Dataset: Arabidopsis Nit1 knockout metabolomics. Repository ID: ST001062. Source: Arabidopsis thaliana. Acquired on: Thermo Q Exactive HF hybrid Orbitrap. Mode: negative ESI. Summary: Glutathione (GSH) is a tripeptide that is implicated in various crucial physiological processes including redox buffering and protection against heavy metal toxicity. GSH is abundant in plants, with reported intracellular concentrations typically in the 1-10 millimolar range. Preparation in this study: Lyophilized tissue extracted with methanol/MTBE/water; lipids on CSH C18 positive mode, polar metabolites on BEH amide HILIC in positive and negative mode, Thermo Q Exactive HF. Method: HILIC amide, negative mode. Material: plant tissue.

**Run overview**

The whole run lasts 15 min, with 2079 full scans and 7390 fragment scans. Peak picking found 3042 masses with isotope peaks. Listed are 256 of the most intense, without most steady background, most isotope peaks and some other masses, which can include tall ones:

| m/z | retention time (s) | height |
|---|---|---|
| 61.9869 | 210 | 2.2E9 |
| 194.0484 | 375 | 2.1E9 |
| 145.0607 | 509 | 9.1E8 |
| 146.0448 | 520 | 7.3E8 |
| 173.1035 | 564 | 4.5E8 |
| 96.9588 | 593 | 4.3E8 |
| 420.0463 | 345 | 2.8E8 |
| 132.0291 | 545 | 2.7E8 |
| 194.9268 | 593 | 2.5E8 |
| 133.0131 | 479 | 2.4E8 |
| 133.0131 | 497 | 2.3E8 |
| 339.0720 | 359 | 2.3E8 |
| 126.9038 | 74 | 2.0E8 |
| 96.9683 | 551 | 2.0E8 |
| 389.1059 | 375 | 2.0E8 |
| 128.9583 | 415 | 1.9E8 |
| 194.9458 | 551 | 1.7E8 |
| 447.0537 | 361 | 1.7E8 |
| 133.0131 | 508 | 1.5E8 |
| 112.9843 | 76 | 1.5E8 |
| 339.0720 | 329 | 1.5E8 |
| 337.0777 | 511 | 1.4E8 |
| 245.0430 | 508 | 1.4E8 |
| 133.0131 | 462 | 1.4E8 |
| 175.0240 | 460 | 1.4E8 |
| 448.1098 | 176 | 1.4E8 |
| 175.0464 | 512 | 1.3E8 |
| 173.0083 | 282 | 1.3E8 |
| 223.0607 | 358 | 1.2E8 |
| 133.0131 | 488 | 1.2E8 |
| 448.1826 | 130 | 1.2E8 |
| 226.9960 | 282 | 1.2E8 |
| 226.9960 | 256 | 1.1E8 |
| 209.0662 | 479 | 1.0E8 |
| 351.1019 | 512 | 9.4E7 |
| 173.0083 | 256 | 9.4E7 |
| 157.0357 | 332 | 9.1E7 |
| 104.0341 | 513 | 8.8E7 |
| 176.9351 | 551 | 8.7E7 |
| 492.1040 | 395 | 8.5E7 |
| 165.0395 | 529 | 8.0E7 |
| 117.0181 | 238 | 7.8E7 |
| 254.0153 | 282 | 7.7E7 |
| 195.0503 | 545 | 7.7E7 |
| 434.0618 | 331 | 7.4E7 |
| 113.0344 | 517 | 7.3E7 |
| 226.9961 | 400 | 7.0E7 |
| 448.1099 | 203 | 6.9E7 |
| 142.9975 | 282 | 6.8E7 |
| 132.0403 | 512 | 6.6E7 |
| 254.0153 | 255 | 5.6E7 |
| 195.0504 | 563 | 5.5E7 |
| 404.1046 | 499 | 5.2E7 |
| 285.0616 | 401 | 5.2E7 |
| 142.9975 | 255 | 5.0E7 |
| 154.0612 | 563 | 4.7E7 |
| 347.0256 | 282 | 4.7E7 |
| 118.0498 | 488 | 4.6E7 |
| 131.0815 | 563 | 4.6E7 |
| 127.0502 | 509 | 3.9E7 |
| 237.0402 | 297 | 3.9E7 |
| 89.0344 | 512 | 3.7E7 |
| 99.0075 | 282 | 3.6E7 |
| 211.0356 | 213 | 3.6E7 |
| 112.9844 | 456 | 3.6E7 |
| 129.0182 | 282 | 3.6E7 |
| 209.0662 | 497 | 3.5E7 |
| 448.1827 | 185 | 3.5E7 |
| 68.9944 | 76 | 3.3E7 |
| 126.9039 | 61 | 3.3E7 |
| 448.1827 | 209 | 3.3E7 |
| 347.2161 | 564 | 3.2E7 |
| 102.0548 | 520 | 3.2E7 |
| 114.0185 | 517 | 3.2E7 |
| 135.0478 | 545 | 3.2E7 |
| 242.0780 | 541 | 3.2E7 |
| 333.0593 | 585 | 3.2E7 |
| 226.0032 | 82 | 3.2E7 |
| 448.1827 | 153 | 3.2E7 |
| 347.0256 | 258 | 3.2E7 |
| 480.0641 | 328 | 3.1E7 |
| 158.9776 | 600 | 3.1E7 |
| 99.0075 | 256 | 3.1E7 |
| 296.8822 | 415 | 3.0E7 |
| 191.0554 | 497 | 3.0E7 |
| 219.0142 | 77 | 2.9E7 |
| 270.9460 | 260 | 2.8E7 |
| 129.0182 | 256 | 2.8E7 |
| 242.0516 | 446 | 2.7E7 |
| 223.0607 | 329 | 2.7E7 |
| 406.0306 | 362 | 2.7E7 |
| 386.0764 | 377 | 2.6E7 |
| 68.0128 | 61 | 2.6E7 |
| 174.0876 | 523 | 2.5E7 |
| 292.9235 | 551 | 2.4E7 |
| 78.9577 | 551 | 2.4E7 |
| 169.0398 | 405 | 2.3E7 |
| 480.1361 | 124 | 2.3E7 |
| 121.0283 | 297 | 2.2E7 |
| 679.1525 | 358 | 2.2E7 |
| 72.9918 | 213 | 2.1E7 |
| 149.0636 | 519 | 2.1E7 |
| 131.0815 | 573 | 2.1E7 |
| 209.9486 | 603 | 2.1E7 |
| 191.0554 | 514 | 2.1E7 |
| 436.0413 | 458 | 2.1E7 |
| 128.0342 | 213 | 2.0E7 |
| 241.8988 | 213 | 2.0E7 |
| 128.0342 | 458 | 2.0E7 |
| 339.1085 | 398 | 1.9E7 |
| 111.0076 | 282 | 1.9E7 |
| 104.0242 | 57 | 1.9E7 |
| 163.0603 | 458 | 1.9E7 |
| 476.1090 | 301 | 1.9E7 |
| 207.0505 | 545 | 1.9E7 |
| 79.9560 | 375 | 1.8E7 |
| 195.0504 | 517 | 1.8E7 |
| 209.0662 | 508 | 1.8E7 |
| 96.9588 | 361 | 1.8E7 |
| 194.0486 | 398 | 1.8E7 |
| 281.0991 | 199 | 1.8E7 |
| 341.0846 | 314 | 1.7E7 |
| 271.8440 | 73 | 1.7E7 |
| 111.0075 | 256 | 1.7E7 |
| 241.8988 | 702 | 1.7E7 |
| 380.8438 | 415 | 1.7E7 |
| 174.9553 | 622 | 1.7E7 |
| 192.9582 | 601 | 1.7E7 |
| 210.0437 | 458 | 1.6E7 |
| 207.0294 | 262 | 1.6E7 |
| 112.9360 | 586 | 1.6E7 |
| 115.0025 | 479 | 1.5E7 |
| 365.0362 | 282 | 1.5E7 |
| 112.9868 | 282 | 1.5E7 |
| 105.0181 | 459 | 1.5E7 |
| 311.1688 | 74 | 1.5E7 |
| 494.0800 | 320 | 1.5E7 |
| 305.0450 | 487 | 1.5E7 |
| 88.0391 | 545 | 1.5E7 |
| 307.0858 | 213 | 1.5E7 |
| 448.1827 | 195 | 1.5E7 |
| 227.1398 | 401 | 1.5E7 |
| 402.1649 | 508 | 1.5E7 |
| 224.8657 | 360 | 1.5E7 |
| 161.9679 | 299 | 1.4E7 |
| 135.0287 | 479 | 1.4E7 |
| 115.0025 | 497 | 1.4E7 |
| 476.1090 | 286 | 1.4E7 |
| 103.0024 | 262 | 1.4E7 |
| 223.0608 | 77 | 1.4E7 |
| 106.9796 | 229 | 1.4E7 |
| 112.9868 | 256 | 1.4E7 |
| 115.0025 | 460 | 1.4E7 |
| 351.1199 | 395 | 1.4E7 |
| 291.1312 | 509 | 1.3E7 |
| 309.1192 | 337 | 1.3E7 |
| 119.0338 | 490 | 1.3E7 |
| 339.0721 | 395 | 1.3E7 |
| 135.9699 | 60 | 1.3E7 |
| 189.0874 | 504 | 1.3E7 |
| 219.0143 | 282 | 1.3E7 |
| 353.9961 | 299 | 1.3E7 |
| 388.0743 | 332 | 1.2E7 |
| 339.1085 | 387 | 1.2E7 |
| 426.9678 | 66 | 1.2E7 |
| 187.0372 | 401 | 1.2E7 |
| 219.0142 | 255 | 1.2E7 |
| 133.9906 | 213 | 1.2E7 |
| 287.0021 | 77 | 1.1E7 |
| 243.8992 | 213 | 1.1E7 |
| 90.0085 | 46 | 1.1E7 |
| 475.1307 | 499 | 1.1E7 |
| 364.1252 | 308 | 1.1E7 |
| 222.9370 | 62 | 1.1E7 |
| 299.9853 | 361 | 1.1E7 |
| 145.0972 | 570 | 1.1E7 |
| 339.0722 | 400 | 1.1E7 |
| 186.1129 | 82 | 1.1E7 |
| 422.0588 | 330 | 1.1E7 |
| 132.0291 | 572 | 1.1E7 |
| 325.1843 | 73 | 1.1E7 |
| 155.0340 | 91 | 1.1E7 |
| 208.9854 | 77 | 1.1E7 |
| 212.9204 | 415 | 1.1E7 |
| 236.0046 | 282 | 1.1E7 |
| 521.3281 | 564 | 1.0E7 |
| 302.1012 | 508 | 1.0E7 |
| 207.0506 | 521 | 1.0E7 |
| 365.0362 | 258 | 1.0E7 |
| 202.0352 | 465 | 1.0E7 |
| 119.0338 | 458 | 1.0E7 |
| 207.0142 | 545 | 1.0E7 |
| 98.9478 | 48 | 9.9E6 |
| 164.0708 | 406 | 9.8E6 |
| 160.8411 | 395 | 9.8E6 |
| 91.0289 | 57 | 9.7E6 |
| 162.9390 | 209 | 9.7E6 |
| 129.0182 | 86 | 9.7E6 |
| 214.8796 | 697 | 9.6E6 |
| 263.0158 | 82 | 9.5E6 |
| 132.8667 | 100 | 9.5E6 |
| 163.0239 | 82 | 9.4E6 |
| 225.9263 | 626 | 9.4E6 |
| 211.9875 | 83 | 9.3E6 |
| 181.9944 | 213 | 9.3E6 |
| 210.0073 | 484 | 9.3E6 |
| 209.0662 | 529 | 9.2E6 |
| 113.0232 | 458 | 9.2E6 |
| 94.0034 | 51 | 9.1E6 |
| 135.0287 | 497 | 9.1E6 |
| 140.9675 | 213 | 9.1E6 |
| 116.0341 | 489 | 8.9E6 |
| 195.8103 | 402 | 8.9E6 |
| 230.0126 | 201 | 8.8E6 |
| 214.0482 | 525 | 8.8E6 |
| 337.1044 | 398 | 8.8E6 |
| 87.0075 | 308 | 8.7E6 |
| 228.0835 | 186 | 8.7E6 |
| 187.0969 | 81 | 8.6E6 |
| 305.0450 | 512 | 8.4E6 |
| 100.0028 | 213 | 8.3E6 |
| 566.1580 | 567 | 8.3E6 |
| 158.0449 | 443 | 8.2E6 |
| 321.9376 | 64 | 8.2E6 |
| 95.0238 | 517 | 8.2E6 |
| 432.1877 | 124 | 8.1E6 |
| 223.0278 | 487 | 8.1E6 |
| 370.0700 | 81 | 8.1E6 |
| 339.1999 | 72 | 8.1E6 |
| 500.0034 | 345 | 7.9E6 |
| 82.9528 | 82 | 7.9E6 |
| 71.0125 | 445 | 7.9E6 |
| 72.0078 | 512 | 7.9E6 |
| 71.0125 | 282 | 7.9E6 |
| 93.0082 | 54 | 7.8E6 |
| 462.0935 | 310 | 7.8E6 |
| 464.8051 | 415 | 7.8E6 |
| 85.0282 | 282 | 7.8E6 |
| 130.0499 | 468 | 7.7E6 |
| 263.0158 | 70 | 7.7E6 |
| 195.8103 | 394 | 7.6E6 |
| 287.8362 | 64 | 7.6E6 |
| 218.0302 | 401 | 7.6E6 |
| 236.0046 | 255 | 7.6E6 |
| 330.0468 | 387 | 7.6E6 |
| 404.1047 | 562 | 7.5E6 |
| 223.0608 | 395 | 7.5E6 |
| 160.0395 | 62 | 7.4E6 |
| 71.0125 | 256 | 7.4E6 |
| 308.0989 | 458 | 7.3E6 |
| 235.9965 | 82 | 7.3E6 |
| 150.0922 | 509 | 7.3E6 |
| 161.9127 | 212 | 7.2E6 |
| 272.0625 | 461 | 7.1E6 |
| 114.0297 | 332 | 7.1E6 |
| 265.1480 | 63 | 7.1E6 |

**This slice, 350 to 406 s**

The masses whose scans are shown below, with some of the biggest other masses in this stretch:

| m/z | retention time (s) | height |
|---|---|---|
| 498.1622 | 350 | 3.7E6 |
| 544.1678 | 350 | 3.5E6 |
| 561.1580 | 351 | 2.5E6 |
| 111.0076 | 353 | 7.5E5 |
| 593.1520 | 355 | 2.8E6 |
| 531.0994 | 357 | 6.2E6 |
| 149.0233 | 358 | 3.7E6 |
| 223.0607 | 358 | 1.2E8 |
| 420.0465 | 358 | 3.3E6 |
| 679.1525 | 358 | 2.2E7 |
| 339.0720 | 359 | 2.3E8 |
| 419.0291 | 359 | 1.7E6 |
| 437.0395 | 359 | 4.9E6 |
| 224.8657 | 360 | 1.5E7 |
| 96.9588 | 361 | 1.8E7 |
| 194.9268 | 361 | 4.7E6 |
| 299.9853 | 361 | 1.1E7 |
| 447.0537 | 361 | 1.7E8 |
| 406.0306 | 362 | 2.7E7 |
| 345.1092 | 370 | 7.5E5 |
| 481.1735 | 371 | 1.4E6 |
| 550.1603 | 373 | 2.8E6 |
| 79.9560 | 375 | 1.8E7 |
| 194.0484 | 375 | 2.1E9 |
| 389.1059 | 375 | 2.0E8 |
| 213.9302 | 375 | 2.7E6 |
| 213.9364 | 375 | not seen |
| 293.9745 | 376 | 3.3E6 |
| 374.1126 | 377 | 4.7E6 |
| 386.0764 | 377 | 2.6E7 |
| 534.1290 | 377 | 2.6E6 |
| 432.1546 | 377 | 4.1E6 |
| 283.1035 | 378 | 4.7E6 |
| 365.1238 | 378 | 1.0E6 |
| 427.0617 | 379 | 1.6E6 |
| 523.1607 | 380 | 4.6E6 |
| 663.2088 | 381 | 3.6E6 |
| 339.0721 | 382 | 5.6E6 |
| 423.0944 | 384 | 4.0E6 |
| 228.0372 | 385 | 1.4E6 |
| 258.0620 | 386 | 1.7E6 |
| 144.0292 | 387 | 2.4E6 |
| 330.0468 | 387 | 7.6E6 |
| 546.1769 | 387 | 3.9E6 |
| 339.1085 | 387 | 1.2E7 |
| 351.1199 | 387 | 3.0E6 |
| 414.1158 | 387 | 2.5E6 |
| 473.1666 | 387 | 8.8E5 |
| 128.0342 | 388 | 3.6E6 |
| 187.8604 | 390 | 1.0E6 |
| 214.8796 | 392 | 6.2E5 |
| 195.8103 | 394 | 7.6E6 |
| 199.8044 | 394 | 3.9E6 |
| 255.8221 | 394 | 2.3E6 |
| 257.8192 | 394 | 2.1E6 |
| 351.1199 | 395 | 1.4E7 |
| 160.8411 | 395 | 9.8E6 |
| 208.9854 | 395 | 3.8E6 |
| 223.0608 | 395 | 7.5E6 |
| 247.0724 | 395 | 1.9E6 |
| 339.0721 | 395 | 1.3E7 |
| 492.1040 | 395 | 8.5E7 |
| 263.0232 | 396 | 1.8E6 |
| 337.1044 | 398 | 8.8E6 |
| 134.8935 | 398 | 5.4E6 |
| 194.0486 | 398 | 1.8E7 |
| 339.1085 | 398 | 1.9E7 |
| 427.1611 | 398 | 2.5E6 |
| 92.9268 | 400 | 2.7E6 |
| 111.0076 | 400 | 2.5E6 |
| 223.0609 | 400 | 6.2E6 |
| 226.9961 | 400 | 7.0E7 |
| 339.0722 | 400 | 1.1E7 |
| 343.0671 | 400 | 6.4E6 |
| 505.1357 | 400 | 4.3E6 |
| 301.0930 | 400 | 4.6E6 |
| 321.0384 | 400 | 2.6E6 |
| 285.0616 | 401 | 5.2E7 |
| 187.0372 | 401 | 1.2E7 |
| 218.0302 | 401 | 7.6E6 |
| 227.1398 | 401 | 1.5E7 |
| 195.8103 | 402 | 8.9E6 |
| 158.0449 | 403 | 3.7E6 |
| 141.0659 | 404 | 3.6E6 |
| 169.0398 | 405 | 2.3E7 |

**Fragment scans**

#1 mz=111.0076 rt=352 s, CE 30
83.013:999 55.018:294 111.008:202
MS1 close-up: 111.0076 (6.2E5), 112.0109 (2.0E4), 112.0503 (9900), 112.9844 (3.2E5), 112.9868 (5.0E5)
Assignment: C5H3O3-; most likely C5H4O3 as [M-H]-. No structure assigned. A better scan would help confirm this. (p = 0.78).
Peak assignments:
55.018 C3H3O- (C2O2 lost)
83.013 C4H3O2- (CO lost)
111.008 precursor

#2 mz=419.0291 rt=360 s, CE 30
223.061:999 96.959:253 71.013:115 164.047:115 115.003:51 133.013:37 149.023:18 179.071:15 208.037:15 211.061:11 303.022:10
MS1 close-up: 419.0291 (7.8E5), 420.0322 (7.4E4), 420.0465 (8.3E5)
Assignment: C15H15O12S-; most likely C15H16O12S as [M-H]-. No structure assigned.

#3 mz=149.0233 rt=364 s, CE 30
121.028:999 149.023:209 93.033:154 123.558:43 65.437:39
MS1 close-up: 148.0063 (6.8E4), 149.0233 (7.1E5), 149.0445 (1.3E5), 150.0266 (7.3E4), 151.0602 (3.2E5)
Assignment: Tentative composition C8H5O3-. (p = 0.90).
Peak assignments:
93.033 C6H5O- (C2O2 lost)
121.028 C7H5O2- (CO lost)
149.023 precursor

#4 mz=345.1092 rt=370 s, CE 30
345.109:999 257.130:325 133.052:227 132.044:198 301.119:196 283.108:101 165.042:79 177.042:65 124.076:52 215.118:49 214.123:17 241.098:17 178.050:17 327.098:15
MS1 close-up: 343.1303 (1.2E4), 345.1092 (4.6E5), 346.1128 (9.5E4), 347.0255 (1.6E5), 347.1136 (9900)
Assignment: C17H17N2O6-; most likely C17H18N2O6 as [M-H]-. No structure assigned. (p = 0.96).
Peak assignments:
124.076 C7H10NO-
132.044 C8H6NO-
178.050 C9H8NO3-
214.123 C14H16NO-
215.118 C13H15N2O-
241.098 C14H13N2O2-
283.108 C16H15N2O3- (CH2O3 lost)
301.119 C16H17N2O4- (CO2 lost)
327.098 C17H15N2O5- (H2O lost)
345.109 precursor

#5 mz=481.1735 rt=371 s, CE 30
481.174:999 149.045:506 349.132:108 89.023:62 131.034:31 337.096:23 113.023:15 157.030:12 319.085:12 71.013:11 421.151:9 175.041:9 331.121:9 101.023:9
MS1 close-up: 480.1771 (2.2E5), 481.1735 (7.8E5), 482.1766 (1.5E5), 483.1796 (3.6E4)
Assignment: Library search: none. Ranked ion formulas (unconfirmed): C20H33O11S-, score 0.15. Small ions: 89.023 C3H5O3-.

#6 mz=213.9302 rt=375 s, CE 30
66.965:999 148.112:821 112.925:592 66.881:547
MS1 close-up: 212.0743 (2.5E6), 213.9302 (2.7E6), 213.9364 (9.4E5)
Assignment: Likely inorganic or metal-containing ion. (p = 0.65)

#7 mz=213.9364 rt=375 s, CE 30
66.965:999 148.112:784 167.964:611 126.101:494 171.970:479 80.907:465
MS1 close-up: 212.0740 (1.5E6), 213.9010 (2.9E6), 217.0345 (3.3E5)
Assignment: Likely inorganic or metal-containing ion. (p = 0.65)

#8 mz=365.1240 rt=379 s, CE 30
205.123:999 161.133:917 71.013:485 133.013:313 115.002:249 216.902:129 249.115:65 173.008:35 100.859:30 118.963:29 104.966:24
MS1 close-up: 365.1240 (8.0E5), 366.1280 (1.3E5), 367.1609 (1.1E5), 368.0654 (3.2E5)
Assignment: C18H21O8-; most likely C18H22O8 as [M-H]-. No structure assigned. (p = 0.86).
Peak assignments:
71.013 C3H3O2-
115.002 C4H3O4-
133.013 C4H5O5-
161.133 C12H17-
205.123 C13H17O2-

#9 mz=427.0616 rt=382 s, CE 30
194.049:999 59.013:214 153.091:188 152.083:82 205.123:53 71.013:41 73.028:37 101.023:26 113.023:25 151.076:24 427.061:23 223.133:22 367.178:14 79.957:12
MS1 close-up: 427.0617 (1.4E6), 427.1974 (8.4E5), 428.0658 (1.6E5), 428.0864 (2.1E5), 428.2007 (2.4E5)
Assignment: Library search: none. Ranked ion formulas (unconfirmed): C14H20O13P-, score 0.44. Small ions: 59.013 C2H3O2-.

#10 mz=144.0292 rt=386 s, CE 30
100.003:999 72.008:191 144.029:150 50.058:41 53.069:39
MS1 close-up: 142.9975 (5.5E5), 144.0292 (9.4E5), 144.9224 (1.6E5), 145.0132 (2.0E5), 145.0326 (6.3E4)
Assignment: C5H6NO4-; most likely C5H7NO4 as [M-H]-. No structure assigned. A better scan would help confirm this. (p = 0.80).
Peak assignments:
72.008 C2H2NO2- (C3H4O2 lost)
100.003 C3H2NO3- (C2H4O lost)
144.029 precursor

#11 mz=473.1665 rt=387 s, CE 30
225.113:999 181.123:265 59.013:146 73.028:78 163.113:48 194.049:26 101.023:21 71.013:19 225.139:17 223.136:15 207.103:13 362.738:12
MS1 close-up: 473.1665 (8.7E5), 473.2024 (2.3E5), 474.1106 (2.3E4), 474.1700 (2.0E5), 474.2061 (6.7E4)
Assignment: Tentative composition C21H29O12-. This ion alone may not settle the call. (p = 0.83).
Peak assignments:
59.013 C2H3O2-
73.028 C3H5O2-
163.113 C11H15O-
181.123 C11H17O2-
225.113 C12H17O4-

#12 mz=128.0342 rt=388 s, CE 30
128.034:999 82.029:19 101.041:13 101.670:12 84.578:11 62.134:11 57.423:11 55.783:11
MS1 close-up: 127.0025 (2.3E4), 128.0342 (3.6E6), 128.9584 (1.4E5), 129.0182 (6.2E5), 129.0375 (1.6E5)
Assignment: The ion is C5H6NO3-. A better scan would help confirm this.

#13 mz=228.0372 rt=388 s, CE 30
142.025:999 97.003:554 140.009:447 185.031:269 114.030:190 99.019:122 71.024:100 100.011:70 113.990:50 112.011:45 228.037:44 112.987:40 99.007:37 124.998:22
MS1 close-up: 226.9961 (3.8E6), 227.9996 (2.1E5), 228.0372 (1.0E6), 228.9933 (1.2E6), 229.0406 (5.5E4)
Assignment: Tentative composition C6H6N5O5-. (p = 0.71).
Peak assignments:
71.024 C2H3N2O-
97.003 C3HN2O2-
99.019 C3H3N2O2-
114.030 C3H4N3O2-
140.009 C4H2N3O3- (C2H4N2O2 lost)
142.025 C4H4N3O3- (C2H2N2O2 lost)
185.031 C5H5N4O4- (HNCO lost)
228.037 precursor

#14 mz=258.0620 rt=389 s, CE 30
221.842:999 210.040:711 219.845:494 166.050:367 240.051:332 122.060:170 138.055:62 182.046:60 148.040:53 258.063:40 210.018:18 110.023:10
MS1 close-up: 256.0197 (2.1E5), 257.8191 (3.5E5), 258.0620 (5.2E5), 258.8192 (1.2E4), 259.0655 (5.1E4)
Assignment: Tentative composition C10H12NO7-.

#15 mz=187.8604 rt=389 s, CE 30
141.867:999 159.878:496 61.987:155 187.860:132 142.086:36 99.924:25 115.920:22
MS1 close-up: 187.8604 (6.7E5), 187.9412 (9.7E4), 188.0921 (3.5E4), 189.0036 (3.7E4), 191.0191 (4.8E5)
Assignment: Likely inorganic or metal-containing ion. (p = 0.80)

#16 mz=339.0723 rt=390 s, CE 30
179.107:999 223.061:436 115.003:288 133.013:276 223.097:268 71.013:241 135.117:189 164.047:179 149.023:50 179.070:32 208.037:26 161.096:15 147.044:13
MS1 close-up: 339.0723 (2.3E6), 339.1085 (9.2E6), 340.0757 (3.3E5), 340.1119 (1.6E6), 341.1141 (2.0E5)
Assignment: The ion is C15H15O9-. (p = 1.00) Likely class: Cinnamic acids and derivatives. The spectrum may be mixed.
Peak assignments:
71.013 C3H3O2-
115.003 C4H3O4-
133.013 C4H5O5-
149.023 C8H5O3-
223.061 C11H11O5-
223.097 C12H15O4-

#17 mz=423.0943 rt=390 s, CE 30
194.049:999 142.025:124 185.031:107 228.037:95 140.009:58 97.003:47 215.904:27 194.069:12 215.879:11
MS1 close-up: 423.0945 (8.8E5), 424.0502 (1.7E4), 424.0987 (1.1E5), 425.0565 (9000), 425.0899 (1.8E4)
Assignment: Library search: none. Formula: undetermined.

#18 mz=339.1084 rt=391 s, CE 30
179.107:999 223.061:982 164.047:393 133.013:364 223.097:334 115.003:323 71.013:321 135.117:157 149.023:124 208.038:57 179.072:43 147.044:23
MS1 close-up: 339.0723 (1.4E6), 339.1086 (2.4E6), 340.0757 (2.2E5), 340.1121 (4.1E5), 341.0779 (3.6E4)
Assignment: C16H19O8-; most likely C16H20O8 as [M-H]-. No structure assigned. (p = 0.87).
Peak assignments:
71.013 C3H3O2-
115.003 C4H3O4-
133.013 C4H5O5-
135.117 C10H15-
149.023 C8H5O3-
179.107 C11H15O2-
223.061 C11H11O5-
223.097 C12H15O4-

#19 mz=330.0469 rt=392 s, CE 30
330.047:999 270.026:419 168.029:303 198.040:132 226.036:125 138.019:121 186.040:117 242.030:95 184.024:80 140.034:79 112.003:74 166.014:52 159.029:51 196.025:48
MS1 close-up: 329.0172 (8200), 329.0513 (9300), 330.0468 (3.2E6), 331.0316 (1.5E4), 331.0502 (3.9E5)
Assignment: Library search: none. Formula: undetermined. Small ions: 140.034 C6H6NO3-, 112.003 C4H2NO3-.

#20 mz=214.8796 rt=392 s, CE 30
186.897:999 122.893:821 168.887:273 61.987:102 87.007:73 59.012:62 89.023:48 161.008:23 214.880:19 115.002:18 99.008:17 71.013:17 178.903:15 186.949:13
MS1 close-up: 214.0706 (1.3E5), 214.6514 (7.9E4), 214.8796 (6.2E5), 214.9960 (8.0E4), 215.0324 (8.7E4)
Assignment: Likely inorganic or metal-containing ion. (p = 0.80)

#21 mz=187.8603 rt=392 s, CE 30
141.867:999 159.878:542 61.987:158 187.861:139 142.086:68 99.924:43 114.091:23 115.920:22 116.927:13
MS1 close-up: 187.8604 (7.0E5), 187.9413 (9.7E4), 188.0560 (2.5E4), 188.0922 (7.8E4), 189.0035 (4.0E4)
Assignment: Likely inorganic or metal-containing ion. (p = 0.80)

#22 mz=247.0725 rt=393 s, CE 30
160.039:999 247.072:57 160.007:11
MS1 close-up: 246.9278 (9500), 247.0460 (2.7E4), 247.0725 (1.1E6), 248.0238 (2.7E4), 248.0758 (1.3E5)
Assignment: C12H11N2O4-; most likely C12H12N2O4 as [M-H]-. No structure assigned. (p = 0.82).
Peak assignments:
160.039 C9H6NO2- (C3H5NO2 lost)
247.072 precursor

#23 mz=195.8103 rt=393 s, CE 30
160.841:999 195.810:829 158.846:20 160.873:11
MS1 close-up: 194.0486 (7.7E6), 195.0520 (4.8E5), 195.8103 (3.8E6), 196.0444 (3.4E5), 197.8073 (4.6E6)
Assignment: Likely inorganic or metal-containing ion. A better scan would help confirm this. (p = 0.78)

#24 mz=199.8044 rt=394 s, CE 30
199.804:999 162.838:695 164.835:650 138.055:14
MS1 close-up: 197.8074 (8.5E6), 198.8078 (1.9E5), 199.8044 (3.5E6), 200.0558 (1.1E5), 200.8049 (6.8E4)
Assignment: Likely inorganic or metal-containing ion. A better scan would help confirm this. (p = 0.78)

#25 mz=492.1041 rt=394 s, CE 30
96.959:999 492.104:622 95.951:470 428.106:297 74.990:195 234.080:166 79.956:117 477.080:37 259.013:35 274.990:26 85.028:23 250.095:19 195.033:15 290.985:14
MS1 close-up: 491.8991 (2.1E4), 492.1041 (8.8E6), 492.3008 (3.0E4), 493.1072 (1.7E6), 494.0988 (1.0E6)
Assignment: Neutral formula C16H31NO10S3 ([M-H]-); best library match (Methylsulfinyl)octyl glucosinolate, SMILES CS(=O)CCCCCCCCC(=NOS(=O)(=O)O)SC1OC(CO)C(O)C(O)C1O.
Peak assignments:
74.990 C2H3OS-
96.959 HO4S- hydrogen sulfate
195.033 C6H11O5S- from *SC1OC(CO)C(O)C(O)C1O
234.080 C9H16NO4S-
290.985 C6H11O9S2-
492.104 precursor

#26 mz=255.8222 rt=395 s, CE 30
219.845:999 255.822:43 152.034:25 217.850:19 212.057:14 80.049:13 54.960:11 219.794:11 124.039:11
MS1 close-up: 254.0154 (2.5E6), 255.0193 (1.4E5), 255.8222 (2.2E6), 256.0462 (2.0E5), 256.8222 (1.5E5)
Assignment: Likely inorganic or metal-containing ion. (p = 0.80)

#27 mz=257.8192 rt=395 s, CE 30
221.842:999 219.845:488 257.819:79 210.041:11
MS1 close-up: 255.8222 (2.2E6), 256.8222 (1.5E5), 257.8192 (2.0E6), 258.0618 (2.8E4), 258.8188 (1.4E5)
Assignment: Likely inorganic or metal-containing ion. A better scan would help confirm this. (p = 0.78)

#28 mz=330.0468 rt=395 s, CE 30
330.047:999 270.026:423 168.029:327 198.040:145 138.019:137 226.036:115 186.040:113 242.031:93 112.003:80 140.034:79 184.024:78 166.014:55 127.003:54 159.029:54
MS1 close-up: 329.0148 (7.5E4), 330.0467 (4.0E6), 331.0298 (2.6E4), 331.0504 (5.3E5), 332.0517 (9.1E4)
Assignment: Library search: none. Formula: undetermined. Small ions: 140.034 C6H6NO3-, 127.003 C5H3O4-, 112.003 C4H2NO3-.

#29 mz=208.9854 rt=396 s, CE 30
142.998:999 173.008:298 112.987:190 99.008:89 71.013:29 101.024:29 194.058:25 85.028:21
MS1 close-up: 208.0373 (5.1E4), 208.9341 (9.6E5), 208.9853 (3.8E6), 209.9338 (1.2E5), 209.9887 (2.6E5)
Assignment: [M+Cl]- of C6H6O6; a weak lead is Dehydroascorbic acid, O=C1OC(C(O)CO)C(=O)C1=O or something close to it. (p = 0.56).
Peak assignments:
99.008 C4H3O3-
112.987 C4HO4- (C2H5ClO2 lost)
142.998 C5H3O5- (CH3ClO lost)
173.008 C6H5O6- (HCl lost)
Chance of each structure for C6H6O6 [M+Cl]-:
Dehydroascorbic acid, O=C1OC(C(O)CO)C(=O)C1=O 40%
not listed 60%

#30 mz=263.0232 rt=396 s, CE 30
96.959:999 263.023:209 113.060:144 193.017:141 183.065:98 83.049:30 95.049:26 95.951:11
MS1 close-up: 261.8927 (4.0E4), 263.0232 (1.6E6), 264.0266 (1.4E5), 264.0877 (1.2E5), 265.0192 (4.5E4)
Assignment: C9H11O7S-; most likely C9H12O7S as [M-H]-. No structure assigned. (p = 0.79).
Peak assignments:
96.959 HO4S-
113.060 C6H9O2-
183.065 C9H11O4- (SO3 lost)
193.017 C6H9O5S- (C3H2O2 lost)
263.023 precursor

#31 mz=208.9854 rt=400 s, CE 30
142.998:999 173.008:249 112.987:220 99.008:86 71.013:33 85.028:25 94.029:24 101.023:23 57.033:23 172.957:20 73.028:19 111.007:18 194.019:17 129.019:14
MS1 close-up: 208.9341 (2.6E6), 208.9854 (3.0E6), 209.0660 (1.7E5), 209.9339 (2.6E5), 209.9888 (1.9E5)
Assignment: [M+Cl]- of C6H6O6; a weak lead is Dehydroascorbic acid, O=C1OC(C(O)CO)C(=O)C1=O or something close to it. (p = 0.56).
Peak assignments:
99.008 C4H3O3-
112.987 C4HO4- (C2H5ClO2 lost)
142.998 C5H3O5- (CH3ClO lost)
173.008 C6H5O6- (HCl lost)
Chance of each structure for C6H6O6 [M+Cl]-:
Dehydroascorbic acid, O=C1OC(C(O)CO)C(=O)C1=O 40%
not listed 60%

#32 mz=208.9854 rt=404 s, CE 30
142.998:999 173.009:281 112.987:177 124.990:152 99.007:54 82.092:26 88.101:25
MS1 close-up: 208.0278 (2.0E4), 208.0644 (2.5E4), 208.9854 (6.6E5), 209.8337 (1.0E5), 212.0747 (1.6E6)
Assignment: [M+Cl]- of C6H6O6; a weak lead is Dehydroascorbic acid, O=C1OC(C(O)CO)C(=O)C1=O or something close to it. (p = 0.56).
Peak assignments:
99.007 C4H3O3-
112.987 C4HO4- (C2H5ClO2 lost)
142.998 C5H3O5- (CH3ClO lost)
173.009 C6H5O6- (HCl lost)
Chance of each structure for C6H6O6 [M+Cl]-:
Dehydroascorbic acid, O=C1OC(C(O)CO)C(=O)C1=O 40%
not listed 60%

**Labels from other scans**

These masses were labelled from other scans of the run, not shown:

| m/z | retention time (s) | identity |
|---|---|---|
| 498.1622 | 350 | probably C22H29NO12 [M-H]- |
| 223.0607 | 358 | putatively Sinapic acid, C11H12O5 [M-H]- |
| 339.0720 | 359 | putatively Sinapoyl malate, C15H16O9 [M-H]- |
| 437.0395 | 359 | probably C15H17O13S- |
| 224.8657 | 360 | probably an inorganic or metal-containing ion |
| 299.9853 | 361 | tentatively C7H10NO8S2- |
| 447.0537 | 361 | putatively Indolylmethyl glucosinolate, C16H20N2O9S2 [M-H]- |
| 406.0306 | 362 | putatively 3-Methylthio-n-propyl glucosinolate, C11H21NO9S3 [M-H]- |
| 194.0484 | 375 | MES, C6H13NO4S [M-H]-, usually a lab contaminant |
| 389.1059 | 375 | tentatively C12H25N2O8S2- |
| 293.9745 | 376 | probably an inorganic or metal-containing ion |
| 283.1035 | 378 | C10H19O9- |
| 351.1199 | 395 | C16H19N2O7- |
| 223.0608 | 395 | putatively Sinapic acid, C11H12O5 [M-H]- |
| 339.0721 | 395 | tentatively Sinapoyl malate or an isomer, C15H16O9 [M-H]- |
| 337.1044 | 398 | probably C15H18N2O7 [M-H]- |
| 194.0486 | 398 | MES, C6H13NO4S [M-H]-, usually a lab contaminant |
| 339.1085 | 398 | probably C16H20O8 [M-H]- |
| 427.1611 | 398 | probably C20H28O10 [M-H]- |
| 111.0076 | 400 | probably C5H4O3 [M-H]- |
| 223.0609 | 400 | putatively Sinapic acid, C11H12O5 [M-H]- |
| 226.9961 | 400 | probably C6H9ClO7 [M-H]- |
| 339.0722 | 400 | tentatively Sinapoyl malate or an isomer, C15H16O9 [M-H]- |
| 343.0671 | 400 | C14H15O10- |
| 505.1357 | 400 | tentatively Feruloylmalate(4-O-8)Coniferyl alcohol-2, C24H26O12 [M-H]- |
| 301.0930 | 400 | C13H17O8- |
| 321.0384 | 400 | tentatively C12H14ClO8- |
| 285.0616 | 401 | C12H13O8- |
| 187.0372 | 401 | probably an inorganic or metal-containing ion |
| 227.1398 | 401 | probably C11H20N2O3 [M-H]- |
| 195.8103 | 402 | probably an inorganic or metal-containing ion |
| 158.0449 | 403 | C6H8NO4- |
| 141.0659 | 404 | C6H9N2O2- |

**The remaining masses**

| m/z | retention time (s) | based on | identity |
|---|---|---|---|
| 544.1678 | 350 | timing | probably [M+HCOO]- of the molecule that gives 498.1622 (C22H29NO12) |
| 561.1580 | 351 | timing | probably [M+NO3]- of the molecule that gives 498.1622 (C22H29NO12) |
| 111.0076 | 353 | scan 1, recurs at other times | probably C5H4O3 [M-H]- (perhaps background, or a peak's tail) |
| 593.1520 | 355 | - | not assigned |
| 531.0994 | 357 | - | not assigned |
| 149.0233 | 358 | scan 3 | tentatively C8H5O3- |
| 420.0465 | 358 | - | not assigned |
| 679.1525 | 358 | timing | probably [2M-H]- of the molecule that gives 339.0720 (putatively Sinapoyl malate) |
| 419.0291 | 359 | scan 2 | probably C15H16O12S [M-H]- |
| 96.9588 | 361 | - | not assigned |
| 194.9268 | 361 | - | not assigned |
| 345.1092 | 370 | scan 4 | probably C17H18N2O6 [M-H]- |
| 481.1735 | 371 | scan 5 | not assigned |
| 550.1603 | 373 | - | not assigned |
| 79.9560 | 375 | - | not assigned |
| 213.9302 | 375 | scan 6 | probably an inorganic or metal-containing ion |
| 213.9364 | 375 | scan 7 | probably an inorganic or metal-containing ion (not in the survey scan, so doubtful) |
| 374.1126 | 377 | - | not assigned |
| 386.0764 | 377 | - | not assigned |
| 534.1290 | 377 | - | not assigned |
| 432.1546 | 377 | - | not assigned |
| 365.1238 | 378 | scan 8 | probably C18H22O8 [M-H]- |
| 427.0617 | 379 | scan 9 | not assigned |
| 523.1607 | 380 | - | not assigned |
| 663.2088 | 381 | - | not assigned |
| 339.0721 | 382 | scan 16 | C15H15O9- (the spectrum may be mixed) |
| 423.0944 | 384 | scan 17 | not assigned |
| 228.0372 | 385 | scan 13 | tentatively C6H6N5O5- |
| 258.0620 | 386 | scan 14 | tentatively C10H12NO7- |
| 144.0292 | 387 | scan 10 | probably C5H7NO4 [M-H]- |
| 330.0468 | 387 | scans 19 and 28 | not assigned |
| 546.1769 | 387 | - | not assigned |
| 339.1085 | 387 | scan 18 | probably C16H20O8 [M-H]- |
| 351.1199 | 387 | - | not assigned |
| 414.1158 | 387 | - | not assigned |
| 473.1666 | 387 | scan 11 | tentatively C21H29O12- |
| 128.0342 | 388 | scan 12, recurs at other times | probably C5H6NO3- (perhaps background, or a peak's tail) |
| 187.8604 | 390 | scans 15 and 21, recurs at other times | probably an inorganic or metal-containing ion (perhaps background, or a peak's tail) |
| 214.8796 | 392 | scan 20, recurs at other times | probably an inorganic or metal-containing ion (perhaps background, or a peak's tail) |
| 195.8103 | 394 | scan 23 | probably an inorganic or metal-containing ion |
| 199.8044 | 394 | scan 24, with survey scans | probably an isotope peak of 197.8073 |
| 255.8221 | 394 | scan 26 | probably an inorganic or metal-containing ion |
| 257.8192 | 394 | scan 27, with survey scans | probably an isotope peak of 255.8221 |
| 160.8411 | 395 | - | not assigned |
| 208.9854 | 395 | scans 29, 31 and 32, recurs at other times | tentatively Dehydroascorbic acid or an isomer, C6H6O6 [M+Cl]- (perhaps background, or a peak's tail) |
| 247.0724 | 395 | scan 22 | probably C12H12N2O4 [M-H]- |
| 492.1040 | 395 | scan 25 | putatively (Methylsulfinyl)octyl glucosinolate, C16H31NO10S3 [M-H]- |
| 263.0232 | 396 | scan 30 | probably C9H12O7S [M-H]- |
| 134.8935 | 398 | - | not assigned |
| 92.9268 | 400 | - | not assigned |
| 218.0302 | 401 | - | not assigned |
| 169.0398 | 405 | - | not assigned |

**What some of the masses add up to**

- At 350 s, 3 masses probably come from one molecule, C22H29NO12: 498.1622 [M-H]-, 544.1678 [M+HCOO]- and 561.1580 [M+NO3]-.
- At 359 s, 2 masses probably come from one molecule, putatively Sinapoyl malate (C15H16O9): 339.0720 [M-H]- and 679.1525 [2M-H]-.